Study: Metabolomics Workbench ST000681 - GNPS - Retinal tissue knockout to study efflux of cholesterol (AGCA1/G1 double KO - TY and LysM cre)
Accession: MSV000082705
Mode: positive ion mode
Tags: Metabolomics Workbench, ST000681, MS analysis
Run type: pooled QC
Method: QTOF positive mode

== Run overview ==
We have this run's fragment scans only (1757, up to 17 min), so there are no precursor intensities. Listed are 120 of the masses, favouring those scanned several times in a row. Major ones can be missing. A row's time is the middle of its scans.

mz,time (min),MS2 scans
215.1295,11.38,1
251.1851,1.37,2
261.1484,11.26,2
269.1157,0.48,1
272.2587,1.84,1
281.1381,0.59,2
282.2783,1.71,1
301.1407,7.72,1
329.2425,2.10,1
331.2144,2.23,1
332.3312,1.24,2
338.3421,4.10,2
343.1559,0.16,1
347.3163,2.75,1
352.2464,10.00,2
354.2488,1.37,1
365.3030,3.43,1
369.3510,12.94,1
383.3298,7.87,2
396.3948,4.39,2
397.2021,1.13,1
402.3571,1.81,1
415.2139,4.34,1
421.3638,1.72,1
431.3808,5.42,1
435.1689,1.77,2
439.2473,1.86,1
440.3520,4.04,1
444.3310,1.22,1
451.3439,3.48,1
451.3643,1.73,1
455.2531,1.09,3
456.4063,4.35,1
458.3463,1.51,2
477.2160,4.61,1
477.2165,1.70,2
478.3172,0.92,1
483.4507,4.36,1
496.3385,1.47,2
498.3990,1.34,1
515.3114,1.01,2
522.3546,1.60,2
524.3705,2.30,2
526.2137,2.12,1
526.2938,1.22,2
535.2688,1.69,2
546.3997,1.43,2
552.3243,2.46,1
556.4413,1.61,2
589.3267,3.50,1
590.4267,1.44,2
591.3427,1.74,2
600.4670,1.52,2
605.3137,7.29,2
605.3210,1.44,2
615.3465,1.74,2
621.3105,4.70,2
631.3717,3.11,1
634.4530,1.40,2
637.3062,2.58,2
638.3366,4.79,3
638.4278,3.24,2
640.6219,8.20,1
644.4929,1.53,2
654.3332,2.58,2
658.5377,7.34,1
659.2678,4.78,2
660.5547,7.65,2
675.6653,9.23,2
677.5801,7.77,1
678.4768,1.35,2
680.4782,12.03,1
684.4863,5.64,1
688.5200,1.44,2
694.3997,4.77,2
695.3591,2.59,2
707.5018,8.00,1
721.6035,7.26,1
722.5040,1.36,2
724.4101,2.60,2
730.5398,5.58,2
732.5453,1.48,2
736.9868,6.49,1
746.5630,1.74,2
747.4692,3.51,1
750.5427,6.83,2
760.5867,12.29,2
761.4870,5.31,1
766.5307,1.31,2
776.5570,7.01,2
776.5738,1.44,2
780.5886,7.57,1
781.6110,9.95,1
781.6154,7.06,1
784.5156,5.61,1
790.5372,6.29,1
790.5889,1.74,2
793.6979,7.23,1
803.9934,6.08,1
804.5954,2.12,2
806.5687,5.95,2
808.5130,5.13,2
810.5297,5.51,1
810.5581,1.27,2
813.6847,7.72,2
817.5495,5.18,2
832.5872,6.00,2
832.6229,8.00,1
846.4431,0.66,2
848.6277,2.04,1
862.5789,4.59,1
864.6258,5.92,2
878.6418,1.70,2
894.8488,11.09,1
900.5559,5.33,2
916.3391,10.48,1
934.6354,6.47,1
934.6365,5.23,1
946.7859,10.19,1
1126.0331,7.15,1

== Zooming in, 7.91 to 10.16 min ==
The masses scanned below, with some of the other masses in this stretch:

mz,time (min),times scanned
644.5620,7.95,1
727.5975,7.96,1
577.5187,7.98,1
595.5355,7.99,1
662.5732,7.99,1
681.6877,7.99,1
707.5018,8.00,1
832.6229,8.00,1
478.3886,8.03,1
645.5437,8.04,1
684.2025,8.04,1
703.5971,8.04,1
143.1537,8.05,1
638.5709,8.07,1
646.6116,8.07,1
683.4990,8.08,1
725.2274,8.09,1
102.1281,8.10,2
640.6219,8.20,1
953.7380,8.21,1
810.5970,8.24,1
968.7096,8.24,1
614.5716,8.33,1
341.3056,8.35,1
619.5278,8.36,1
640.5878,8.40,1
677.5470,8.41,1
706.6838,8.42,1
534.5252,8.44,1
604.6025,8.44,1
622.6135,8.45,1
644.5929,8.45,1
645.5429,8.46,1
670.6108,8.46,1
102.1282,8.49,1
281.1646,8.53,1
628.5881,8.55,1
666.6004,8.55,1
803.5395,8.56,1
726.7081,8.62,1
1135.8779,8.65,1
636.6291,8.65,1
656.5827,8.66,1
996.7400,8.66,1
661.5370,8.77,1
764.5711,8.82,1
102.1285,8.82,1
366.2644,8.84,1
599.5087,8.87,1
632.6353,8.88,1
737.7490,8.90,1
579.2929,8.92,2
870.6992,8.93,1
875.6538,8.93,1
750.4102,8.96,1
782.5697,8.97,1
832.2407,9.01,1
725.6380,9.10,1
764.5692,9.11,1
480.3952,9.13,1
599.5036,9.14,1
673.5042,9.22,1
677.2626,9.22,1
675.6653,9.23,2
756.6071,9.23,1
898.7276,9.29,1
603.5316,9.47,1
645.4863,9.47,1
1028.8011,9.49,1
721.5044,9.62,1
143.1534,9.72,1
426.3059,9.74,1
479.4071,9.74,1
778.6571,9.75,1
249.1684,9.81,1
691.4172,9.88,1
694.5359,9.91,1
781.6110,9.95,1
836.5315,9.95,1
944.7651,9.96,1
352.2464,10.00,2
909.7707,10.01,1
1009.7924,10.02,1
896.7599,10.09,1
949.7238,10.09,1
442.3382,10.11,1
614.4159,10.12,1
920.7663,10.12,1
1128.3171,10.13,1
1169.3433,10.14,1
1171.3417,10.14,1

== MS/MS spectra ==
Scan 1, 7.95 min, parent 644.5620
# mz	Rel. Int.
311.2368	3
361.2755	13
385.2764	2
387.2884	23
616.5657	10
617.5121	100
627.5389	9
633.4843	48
Composition C41H74NO4+; not identified further. A better scan would help confirm this. Much of the strong signal is not assigned to this ion.

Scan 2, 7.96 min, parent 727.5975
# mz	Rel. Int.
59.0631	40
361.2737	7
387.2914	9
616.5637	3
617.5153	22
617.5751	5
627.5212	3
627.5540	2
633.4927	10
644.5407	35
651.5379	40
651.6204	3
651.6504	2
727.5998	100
Tentative composition C45H79N2O5+. Another ion of the same compound would help confirm this. (p = 0.90)

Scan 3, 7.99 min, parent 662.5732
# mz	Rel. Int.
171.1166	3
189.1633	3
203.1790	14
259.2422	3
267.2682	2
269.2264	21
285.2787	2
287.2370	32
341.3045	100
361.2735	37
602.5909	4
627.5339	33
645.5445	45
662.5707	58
Fragments are those of a diacylglycerol. Mass fits DG 18:0_20:4, C41H72O5, as [M+NH4]+.

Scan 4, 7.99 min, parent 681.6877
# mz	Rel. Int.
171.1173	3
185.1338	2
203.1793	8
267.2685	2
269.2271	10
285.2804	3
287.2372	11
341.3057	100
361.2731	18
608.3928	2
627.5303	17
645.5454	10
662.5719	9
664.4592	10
Likely inorganic or metal-containing ion. A better scan would help confirm this. (p = 0.72)

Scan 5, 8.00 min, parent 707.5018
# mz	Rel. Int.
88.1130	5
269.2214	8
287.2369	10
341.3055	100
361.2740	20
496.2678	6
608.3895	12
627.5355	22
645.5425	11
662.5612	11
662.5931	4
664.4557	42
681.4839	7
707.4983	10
Neutral losses: HPO3 to 627.5355. Ion C41H72O7P+, likely [M+H]+ of C41H71O7P; structure open. (p = 0.82)

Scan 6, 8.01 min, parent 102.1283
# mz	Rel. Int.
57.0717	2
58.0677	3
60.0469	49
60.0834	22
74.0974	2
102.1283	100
Tentative composition C6H16N+.

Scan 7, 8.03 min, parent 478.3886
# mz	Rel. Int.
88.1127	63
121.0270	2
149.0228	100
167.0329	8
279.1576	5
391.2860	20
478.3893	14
Fragments: 391.2860 C24H39O4+, 279.1576 C16H23O4+, 167.0329 C8H7O4+, 149.0228 C8H5O3+, 88.1127 C5H14N+. Tentative composition C29H52NO4+. (p = 0.83)

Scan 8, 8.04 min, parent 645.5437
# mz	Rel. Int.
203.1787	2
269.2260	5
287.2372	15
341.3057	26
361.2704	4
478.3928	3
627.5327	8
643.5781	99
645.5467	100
Appears at about the same time as scan 3, and the two masses fit one molecule, C41H72O5, as [M+NH4]+ there and [M+H]+ here. So this ion is probably C41H73O5+.

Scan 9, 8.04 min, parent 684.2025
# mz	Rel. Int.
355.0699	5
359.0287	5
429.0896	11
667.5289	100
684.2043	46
Likely siloxane background ion. A better scan would help confirm this. (p = 0.93)

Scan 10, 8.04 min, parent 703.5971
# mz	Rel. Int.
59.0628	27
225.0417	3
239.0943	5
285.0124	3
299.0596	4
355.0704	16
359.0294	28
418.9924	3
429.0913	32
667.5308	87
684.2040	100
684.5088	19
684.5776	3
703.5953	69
Composition C43H79N2O5+; not identified further. Another ion of the same compound would help confirm this. Much of the strong signal is not assigned to this ion.

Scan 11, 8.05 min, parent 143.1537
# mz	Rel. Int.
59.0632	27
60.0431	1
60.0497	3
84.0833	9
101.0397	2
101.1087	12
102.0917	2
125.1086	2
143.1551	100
Tentative composition C8H19N2+. The call may need more than this one scan.

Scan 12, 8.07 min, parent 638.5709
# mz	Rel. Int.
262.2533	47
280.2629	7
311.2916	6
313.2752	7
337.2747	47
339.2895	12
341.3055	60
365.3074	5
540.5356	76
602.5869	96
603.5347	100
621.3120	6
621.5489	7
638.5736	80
Fragments: 603.5347 C39H71O4+, 540.5356 C34H70NO3+, 341.3055 C21H41O3+, 339.2895 C21H39O3+, 337.2747 C21H37O3+, 262.2533 C18H32N+. Composition C39H76NO5+; not identified further. (p = 1.00) Likely class: Glycerolipids.

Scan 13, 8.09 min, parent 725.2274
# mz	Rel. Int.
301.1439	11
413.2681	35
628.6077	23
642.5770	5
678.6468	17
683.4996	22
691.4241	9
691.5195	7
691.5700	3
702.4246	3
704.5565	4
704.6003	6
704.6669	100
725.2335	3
Assigned ions: 413.2681 C26H37O4+, 301.1439 C18H21O4+. Tentative composition C33H41O18+. Much of the strong signal is not assigned to this ion.

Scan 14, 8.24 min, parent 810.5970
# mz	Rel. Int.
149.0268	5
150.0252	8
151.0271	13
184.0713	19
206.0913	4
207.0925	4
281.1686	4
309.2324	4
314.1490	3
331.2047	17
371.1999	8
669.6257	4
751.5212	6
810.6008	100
Neutral losses: C3H9N to 751.5212. Tentative composition C46H85NO8P+. (p = 0.58)

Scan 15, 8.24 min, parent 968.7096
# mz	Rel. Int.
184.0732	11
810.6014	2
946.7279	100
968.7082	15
Tentative composition C58H99NO8P+. Much of the strong signal is not assigned to this ion.

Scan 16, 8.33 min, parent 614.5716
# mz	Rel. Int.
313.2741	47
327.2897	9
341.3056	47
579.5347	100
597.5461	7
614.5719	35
Peaks explained: 579.5347 C37H71O4+, 313.2741 C19H37O3+. Lipid: DG 16:0_18:0 (C37H72O5, [M+NH4]+).

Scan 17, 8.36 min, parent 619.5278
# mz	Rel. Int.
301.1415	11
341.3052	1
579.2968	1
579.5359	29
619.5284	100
Elutes with scan 16, and the two masses fit one molecule, C37H72O5, as [M+NH4]+ there and [M+Na]+ here. So this ion is probably C37H72NaO5+.

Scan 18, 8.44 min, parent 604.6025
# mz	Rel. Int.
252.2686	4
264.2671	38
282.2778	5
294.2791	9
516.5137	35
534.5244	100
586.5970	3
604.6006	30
Composition C40H78NO2+; not identified further. (p = 0.98) Likely class: Sphingolipids.

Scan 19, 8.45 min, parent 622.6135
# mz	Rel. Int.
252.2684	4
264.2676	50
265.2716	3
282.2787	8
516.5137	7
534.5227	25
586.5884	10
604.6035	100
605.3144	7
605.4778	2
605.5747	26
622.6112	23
Fragments: 604.6035 C40H78NO2+, 586.5884 C40H76NO+, 534.5227 C35H68NO2+, 264.2676 C18H34N+. Cer 18:1;O2/22:0, C40H79NO3, [M+H]+; ceramide by its class-specific fragments. Double-bond positions are not determined.

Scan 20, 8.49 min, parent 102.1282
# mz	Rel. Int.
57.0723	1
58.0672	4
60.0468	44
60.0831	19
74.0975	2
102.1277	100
Tentative composition C6H16N+.

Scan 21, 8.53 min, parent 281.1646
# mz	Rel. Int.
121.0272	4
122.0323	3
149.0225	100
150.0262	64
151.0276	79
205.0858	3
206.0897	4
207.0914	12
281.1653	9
Tentative composition C16H23O4+. The selected precursor is its M+2 isotope peak.

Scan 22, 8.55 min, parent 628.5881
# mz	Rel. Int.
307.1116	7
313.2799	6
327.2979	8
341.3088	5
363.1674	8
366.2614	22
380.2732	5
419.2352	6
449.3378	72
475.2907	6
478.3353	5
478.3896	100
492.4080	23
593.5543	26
Tentative composition C38H78NO5+. Much of the strong signal is not assigned to this ion.

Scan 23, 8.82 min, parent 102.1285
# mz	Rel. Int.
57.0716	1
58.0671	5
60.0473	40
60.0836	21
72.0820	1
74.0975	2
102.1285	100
Tentative composition C6H16N+.

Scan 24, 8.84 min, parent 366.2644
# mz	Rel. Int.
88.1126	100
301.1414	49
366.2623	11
Tentative composition C21H36NO4+. May be an in-source fragment. (p = 0.65)

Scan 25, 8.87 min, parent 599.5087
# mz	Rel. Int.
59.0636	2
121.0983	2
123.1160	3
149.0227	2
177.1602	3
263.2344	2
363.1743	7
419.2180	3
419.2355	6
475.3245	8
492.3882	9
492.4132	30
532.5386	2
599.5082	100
Fragments with one fitting formula: 123.1160 C9H15+.

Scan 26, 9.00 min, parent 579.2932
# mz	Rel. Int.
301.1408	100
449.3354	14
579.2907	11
Tentative composition C32H44NaO8+. A better scan would help confirm this. (p = 0.87)

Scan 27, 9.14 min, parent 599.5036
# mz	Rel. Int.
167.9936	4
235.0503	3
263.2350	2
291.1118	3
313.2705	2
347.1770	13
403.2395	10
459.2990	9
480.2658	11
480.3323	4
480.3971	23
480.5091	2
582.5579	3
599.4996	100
Tentative composition C39H67O4+.

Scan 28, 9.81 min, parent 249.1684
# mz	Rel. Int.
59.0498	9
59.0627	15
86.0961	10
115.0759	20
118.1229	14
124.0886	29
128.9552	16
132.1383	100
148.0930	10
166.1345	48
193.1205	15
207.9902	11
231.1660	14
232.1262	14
Fragments with one fitting formula: 132.1383 C7H18NO+, 118.1229 C6H16NO+, 115.0759 C6H11O2+, 86.0961 C5H12N+, 59.0498 C3H7O+.

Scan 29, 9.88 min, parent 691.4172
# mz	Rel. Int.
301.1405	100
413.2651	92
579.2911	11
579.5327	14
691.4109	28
Fragments: 413.2651 C24H38NaO4+, 301.1405 C16H22NaO4+. Tentative composition C40H60NaO8+. (p = 0.68)

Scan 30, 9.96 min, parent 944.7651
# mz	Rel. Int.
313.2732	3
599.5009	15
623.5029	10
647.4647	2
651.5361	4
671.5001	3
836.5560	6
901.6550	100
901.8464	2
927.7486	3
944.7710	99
Tentative composition C61H102NO6+.

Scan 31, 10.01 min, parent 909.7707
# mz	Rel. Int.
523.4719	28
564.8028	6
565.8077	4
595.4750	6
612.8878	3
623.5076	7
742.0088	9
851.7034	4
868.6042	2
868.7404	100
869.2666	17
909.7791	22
Tentative composition C57H101N2O6+. Another ion of the same compound would help confirm this. (p = 0.75)

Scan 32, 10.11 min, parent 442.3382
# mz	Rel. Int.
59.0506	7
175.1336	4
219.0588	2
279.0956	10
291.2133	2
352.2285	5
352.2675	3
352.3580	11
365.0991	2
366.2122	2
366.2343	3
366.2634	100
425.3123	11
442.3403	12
Neutral losses: NH3 to 425.3123.

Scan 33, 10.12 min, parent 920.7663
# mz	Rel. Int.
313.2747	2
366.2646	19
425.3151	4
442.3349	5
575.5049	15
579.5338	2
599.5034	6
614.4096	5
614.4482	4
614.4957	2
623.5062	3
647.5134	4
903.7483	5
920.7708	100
Tentative composition C59H102NO6+. (p = 0.83) Likely class: Glycerolipids.

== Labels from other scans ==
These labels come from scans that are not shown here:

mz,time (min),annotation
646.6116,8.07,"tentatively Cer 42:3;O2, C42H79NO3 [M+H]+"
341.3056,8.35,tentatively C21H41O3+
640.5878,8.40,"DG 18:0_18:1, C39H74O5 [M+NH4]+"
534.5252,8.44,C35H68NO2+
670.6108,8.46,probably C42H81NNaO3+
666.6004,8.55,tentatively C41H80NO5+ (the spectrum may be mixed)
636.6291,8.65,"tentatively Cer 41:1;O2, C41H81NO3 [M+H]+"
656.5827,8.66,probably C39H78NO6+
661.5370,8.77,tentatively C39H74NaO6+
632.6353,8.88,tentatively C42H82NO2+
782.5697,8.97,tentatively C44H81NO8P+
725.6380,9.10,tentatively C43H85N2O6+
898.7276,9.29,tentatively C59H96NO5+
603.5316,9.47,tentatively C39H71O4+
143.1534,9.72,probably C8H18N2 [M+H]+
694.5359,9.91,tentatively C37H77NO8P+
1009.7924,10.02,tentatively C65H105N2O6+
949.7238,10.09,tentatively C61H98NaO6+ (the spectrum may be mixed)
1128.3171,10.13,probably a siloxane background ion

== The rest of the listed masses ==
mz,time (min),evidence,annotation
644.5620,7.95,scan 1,probably C41H74NO4+ (the spectrum may be mixed)
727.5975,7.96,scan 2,tentatively C45H79N2O5+
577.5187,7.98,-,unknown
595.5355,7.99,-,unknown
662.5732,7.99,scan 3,"DG 18:0_20:4, C41H72O5 [M+NH4]+"
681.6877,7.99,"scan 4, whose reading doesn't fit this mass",unknown
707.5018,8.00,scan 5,probably C41H71O7P [M+H]+
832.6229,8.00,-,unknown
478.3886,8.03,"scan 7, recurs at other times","tentatively C29H52NO4+ (perhaps background, or a peak's tail)"
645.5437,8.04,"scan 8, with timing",probably [M+H]+ of the molecule that gives 662.5732 (DG 18:0_20:4)
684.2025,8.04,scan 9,probably a siloxane background ion
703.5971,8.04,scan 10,probably C43H79N2O5+ (the spectrum may be mixed)
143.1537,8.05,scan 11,tentatively C8H19N2+
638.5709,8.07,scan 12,C39H76NO5+
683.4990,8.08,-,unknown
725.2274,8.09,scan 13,tentatively C33H41O18+ (the spectrum may be mixed)
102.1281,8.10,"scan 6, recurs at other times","tentatively C6H16N+ (perhaps background, or a peak's tail)"
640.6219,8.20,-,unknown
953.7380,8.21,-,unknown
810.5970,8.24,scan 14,tentatively C46H85NO8P+
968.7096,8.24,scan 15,tentatively C58H99NO8P+ (the spectrum may be mixed)
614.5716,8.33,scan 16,"DG 16:0_18:0, C37H72O5 [M+NH4]+"
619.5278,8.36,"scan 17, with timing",probably [M+Na]+ of the molecule that gives 614.5716 (DG 16:0_18:0)
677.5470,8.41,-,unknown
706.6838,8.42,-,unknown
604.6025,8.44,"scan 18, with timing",probably [M+H-H2O]+ of the molecule that gives 622.6135 (Cer 18:1;O2/22:0)
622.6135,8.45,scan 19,"Cer 18:1;O2/22:0, C40H79NO3 [M+H]+"
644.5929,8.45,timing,probably [M+Na]+ of the molecule that gives 622.6135 (Cer 18:1;O2/22:0)
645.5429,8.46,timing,probably [M+Na]+ of the molecule that gives 640.5878 (DG 18:0_18:1)
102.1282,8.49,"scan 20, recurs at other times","tentatively C6H16N+ (perhaps background, or a peak's tail)"
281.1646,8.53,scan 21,perhaps an isotope peak of C16H23O4+
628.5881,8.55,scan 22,tentatively C38H78NO5+ (the spectrum may be mixed)
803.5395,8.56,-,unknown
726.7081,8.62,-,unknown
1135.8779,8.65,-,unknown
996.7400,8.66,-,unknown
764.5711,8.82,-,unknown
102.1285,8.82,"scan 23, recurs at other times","tentatively C6H16N+ (perhaps background, or a peak's tail)"
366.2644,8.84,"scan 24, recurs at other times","tentatively C21H36NO4+ (perhaps background, or a peak's tail)"
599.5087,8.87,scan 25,unknown
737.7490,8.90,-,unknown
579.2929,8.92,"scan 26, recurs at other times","tentatively C32H44NaO8+ (perhaps background, or a peak's tail)"
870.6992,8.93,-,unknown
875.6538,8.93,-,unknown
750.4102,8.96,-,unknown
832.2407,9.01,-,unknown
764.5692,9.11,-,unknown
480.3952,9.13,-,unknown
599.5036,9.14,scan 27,tentatively C39H67O4+
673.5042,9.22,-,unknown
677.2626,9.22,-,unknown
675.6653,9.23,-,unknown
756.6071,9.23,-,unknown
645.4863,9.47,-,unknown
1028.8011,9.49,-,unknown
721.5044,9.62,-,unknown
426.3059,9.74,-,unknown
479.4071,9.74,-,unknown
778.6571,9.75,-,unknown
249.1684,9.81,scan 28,unknown
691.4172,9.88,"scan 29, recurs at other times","tentatively C40H60NaO8+ (perhaps background, or a peak's tail)"
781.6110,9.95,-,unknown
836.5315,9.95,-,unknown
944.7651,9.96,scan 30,tentatively C61H102NO6+
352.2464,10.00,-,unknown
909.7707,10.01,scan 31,tentatively C57H101N2O6+
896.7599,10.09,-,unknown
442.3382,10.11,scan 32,unknown
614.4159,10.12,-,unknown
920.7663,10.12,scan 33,tentatively C59H102NO6+
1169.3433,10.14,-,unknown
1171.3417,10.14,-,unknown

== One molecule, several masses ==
- At 7.99 min, 2 masses probably come from one molecule, DG 18:0_20:4 (C41H72O5): 662.5732 [M+NH4]+ and 645.5437 [M+H]+.
- At 8.33 min, 2 masses probably come from one molecule, DG 16:0_18:0 (C37H72O5): 614.5716 [M+NH4]+ and 619.5278 [M+Na]+.
- At 8.40 min, 2 masses probably come from one molecule, DG 18:0_18:1 (C39H74O5): 640.5878 [M+NH4]+ and 645.5429 [M+Na]+.
- At 8.45 min, 3 masses probably come from one molecule, Cer 18:1;O2/22:0 (C40H79NO3): 622.6135 [M+H]+, 644.5929 [M+Na]+ and 604.6025 [M+H-H2O]+.